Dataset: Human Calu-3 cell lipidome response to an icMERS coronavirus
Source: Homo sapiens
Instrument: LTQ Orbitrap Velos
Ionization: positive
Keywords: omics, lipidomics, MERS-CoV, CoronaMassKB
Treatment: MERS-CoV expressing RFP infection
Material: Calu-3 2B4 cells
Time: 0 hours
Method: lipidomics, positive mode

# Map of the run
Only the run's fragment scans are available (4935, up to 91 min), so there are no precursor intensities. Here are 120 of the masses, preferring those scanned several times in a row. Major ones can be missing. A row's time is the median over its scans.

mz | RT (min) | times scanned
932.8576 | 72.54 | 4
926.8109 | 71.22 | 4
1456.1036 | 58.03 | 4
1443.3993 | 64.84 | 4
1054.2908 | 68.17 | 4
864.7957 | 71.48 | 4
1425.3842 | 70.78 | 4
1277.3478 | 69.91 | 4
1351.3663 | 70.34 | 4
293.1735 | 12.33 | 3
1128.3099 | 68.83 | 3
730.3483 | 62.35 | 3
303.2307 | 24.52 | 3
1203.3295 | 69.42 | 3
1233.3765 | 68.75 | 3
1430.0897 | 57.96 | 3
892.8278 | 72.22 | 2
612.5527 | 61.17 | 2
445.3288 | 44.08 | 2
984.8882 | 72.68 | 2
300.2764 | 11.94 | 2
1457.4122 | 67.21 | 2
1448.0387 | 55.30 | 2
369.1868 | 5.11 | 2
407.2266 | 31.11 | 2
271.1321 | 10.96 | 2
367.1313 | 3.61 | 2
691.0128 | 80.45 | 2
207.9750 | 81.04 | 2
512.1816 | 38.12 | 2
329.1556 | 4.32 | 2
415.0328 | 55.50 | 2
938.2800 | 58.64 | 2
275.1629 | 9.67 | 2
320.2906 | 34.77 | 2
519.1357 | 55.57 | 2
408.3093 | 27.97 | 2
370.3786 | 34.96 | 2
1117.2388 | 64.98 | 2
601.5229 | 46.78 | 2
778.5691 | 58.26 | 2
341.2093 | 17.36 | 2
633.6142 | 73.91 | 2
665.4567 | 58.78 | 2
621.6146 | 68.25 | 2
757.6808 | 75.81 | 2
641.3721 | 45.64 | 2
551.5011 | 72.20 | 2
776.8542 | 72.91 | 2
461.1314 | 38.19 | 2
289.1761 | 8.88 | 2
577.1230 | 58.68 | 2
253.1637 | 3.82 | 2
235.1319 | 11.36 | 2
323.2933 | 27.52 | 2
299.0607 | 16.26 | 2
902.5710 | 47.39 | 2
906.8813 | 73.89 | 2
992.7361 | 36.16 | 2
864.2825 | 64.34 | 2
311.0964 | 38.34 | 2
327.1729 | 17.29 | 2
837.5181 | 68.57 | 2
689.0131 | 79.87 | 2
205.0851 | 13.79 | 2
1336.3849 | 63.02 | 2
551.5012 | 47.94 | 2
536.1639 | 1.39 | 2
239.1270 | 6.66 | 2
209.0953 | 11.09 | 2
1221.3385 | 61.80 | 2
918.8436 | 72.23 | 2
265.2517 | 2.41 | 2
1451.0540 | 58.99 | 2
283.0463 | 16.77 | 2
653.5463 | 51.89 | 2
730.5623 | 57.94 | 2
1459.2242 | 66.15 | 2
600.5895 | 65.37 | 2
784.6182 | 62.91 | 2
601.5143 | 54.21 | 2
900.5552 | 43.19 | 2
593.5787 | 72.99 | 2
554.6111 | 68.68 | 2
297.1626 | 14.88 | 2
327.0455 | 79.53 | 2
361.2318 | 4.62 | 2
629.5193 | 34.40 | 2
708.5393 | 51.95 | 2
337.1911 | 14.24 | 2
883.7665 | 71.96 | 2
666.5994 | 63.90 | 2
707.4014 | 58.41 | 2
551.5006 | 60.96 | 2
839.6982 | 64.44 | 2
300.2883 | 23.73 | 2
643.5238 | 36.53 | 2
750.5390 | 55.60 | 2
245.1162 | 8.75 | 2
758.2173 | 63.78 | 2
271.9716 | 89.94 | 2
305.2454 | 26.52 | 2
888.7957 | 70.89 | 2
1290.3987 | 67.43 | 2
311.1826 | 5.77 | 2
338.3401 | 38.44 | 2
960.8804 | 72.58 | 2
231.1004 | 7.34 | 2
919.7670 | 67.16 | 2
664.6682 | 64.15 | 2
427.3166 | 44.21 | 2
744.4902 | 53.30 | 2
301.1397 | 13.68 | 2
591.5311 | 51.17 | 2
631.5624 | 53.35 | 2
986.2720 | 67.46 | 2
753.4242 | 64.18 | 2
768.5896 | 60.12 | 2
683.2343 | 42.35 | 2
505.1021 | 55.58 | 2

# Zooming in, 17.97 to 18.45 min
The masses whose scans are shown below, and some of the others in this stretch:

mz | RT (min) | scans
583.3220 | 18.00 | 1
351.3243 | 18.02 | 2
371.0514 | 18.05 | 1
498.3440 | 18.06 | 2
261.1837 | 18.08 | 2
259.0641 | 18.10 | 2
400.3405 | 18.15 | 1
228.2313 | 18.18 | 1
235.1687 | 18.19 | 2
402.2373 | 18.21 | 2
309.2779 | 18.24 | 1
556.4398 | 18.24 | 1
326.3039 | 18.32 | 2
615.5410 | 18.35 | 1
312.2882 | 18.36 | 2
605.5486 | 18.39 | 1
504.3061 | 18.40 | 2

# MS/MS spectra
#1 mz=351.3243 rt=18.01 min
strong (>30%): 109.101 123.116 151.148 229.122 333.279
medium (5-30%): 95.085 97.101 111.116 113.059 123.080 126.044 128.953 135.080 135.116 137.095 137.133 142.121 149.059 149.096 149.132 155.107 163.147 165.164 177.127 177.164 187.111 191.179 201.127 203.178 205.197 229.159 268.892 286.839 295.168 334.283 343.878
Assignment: C23H43O2+; most likely C23H42O2 as [M+H]+. No structure assigned.
Annotated peaks: m/z 191.179 C14H23+ | m/z 177.164 C13H21+ | m/z 177.127 C12H17O+ | m/z 165.164 C12H21+ | m/z 155.107 C9H15O2+ | m/z 151.148 C11H19+ | m/z 149.132 C11H17+ | m/z 149.096 C10H13O+ | m/z 137.133 C10H17+ | m/z 135.116 C10H15+ | m/z 135.080 C9H11O+ | m/z 123.116 C9H15+ | m/z 123.080 C8H11O+ | m/z 113.059 C6H9O2+ | m/z 111.116 C8H15+ | m/z 109.101 C8H13+ | m/z 97.101 C7H13+ | m/z 95.085 C7H11+

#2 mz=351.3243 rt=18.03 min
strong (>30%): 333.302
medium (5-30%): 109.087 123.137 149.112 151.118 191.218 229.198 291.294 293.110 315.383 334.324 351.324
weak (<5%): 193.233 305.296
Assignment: Best ion formula, uncertain: C23H43O2+. A better scan would help confirm this. Much of the strong signal is not assigned to this ion.

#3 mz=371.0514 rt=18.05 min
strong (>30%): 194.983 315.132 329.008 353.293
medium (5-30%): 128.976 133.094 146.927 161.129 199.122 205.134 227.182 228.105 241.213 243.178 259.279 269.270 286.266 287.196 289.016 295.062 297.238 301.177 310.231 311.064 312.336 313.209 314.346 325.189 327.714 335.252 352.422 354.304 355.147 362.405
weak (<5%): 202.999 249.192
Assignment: Likely metal adduct ion. A better scan would help confirm this.

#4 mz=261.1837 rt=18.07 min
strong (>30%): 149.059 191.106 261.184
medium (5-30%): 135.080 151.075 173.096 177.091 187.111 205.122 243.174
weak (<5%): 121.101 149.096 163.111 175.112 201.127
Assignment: C17H25O2+; most likely C17H24O2 as [M+H]+. No structure assigned.
Annotated peaks: m/z 261.184 C17H25O2+ precursor | m/z 243.174 C17H23O+ | m/z 205.122 C13H17O2+ | m/z 201.127 C14H17O+ | m/z 191.106 C12H15O2+ | m/z 187.111 C13H15O+ | m/z 177.091 C11H13O2+ | m/z 175.112 C12H15O+ | m/z 173.096 C12H13O+ | m/z 163.111 C11H15O+ | m/z 151.075 C9H11O2+ | m/z 149.096 C10H13O+ | m/z 149.059 C9H9O2+ | m/z 135.080 C9H11O+ | m/z 121.101 C9H13+

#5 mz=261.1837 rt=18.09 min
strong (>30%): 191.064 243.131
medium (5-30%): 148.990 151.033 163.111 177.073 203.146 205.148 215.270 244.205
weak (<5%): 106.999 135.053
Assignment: The ion is C17H25O2+. A better scan would help confirm this. Much of the strong signal is not assigned to this ion.

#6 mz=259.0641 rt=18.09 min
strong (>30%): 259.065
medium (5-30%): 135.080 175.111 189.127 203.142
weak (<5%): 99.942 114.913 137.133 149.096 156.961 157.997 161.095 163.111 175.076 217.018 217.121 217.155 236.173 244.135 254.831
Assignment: Mass differences fit C3H6 to 217.018. Fragments with one fitting formula: 149.096 C10H13O+, 135.080 C9H11O+.

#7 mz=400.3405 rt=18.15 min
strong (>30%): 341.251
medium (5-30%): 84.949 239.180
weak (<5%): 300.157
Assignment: Best ion formula, uncertain: C23H46NO4+. Much of the strong signal is not assigned to this ion.

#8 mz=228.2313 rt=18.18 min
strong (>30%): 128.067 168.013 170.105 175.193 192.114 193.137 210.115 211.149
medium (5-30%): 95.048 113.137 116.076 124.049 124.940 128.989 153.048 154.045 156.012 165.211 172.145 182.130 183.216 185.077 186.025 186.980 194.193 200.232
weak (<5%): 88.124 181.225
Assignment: Best ion formula, uncertain: C14H30NO+. Much of the strong signal is not assigned to this ion.

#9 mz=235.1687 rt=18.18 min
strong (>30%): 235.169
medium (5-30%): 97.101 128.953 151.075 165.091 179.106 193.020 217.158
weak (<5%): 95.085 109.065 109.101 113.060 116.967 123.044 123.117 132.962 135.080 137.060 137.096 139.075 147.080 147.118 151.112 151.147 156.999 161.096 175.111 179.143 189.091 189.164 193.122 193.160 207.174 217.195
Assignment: C15H23O2+; most likely C15H22O2 as [M+H]+. No structure assigned.
Annotated peaks: m/z 235.169 C15H23O2+ precursor | m/z 217.158 C15H21O+ | m/z 207.174 C14H23O+ | m/z 193.122 C12H17O2+ | m/z 189.164 C14H21+ | m/z 179.143 C12H19O+ | m/z 179.106 C11H15O2+ | m/z 175.111 C12H15O+ | m/z 165.091 C10H13O2+ | m/z 161.096 C11H13O+ | m/z 151.147 C11H19+ | m/z 151.112 C10H15O+ | m/z 151.075 C9H11O2+ | m/z 147.080 C10H11O+ | m/z 139.075 C8H11O2+ | m/z 137.096 C9H13O+ | m/z 137.060 C8H9O2+ | m/z 135.080 C9H11O+ | m/z 123.117 C9H15+ | m/z 123.044 C7H7O2+ | m/z 113.060 C6H9O2+ | m/z 109.101 C8H13+ | m/z 109.065 C7H9O+ | m/z 97.101 C7H13+ | m/z 95.085 C7H11+

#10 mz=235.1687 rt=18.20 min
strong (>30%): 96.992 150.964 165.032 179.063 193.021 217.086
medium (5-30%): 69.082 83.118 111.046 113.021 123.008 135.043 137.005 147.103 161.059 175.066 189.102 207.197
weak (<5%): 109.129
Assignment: The ion is C15H23O2+. A better scan would help confirm this. Much of the strong signal is not assigned to this ion.

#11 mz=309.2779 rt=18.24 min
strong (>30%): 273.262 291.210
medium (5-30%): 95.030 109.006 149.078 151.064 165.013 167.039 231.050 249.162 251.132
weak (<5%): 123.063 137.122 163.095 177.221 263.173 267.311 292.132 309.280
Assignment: Best ion formula, uncertain: C20H37O2+. A better scan would help confirm this. Much of the strong signal is not assigned to this ion.

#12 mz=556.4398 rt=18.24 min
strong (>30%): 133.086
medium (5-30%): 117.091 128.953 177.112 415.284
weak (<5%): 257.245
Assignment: Tentatively Octaethylene glycol monododecyl ether, CCCCCCCCCCCCOCCOCCOCCOCCOCCOCCOCCOCCO or a related isomer (C28H58O9, [M+NH4]+). Likely class: Organooxygen compounds.
Annotated peaks: m/z 177.112 C8H17O4+ | m/z 133.086 C6H13O3+ | m/z 117.091 C6H13O2+

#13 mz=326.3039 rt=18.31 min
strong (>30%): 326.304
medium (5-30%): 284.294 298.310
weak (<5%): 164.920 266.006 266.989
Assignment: The ion is C20H40NO2+.
Annotated peaks: m/z 326.304 C20H40NO2+ precursor | m/z 298.310 C19H40NO+ | m/z 284.294 C18H38NO+

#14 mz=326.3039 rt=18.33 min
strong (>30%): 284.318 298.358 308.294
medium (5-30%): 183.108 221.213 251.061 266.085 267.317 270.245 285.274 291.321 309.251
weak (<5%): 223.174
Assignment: The ion is C20H40NO2+. Much of the strong signal is not assigned to this ion.

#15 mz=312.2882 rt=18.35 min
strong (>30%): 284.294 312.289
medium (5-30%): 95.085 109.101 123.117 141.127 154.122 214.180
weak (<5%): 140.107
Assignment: The ion is C19H38NO2+.
Annotated peaks: m/z 312.289 C19H38NO2+ precursor | m/z 284.294 C18H38NO+ | m/z 214.180 C12H24NO2+ | m/z 154.122 C9H16NO+ | m/z 141.127 C9H17O+ | m/z 140.107 C8H14NO+ | m/z 123.117 C9H15+ | m/z 109.101 C8H13+ | m/z 95.085 C7H11+

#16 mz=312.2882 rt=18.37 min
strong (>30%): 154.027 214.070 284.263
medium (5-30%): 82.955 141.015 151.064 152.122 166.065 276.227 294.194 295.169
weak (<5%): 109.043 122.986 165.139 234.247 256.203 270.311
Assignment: Best ion formula, uncertain: C19H38NO2+. Much of the strong signal is not assigned to this ion.

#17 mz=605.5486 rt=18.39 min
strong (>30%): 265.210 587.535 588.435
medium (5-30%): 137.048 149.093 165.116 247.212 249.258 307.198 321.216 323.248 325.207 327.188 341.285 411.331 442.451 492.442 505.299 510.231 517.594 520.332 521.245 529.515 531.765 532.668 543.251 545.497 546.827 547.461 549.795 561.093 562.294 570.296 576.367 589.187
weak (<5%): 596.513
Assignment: Best ion formula, uncertain: C39H73O4+. A better scan would help confirm this.

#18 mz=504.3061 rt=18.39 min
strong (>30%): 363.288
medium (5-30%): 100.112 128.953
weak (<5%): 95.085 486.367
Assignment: lysophosphatidylethanolamine; LPE 20:3; C25H46NO7P; [M+H]+.
Annotated peaks: m/z 363.288 C23H39O3+ | m/z 100.112 C6H14N+ | m/z 95.085 C7H11+

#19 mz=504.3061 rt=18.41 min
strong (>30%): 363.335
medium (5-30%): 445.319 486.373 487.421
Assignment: The ion is C25H47NO7P+. A better scan would help confirm this.

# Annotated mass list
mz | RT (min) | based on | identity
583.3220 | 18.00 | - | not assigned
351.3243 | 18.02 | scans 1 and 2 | probably C23H42O2 [M+H]+
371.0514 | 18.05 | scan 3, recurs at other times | probably a metal adduct ion (perhaps background, or a peak's tail)
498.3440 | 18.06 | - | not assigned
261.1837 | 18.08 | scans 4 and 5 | probably C17H24O2 [M+H]+
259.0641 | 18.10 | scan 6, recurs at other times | not assigned (perhaps background, or a peak's tail)
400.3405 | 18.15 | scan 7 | tentatively C23H46NO4+ (the spectrum may be mixed)
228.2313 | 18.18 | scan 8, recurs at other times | tentatively C14H30NO+ (the spectrum may be mixed) (perhaps background, or a peak's tail)
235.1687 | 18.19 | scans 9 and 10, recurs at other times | probably C15H22O2 [M+H]+ (perhaps background, or a peak's tail)
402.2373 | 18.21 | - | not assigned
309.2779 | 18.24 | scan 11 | tentatively C20H37O2+ (the spectrum may be mixed)
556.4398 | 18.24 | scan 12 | tentatively Octaethylene glycol monododecyl ether or an isomer, C28H58O9 [M+NH4]+, usually a lab contaminant
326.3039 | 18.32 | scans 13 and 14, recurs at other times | C20H40NO2+ (perhaps background, or a peak's tail)
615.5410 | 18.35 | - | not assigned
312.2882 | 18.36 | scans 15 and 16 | C19H38NO2+
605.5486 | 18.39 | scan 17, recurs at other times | tentatively C39H73O4+ (perhaps background, or a peak's tail)
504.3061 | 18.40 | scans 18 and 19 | LPE 20:3, C25H46NO7P [M+H]+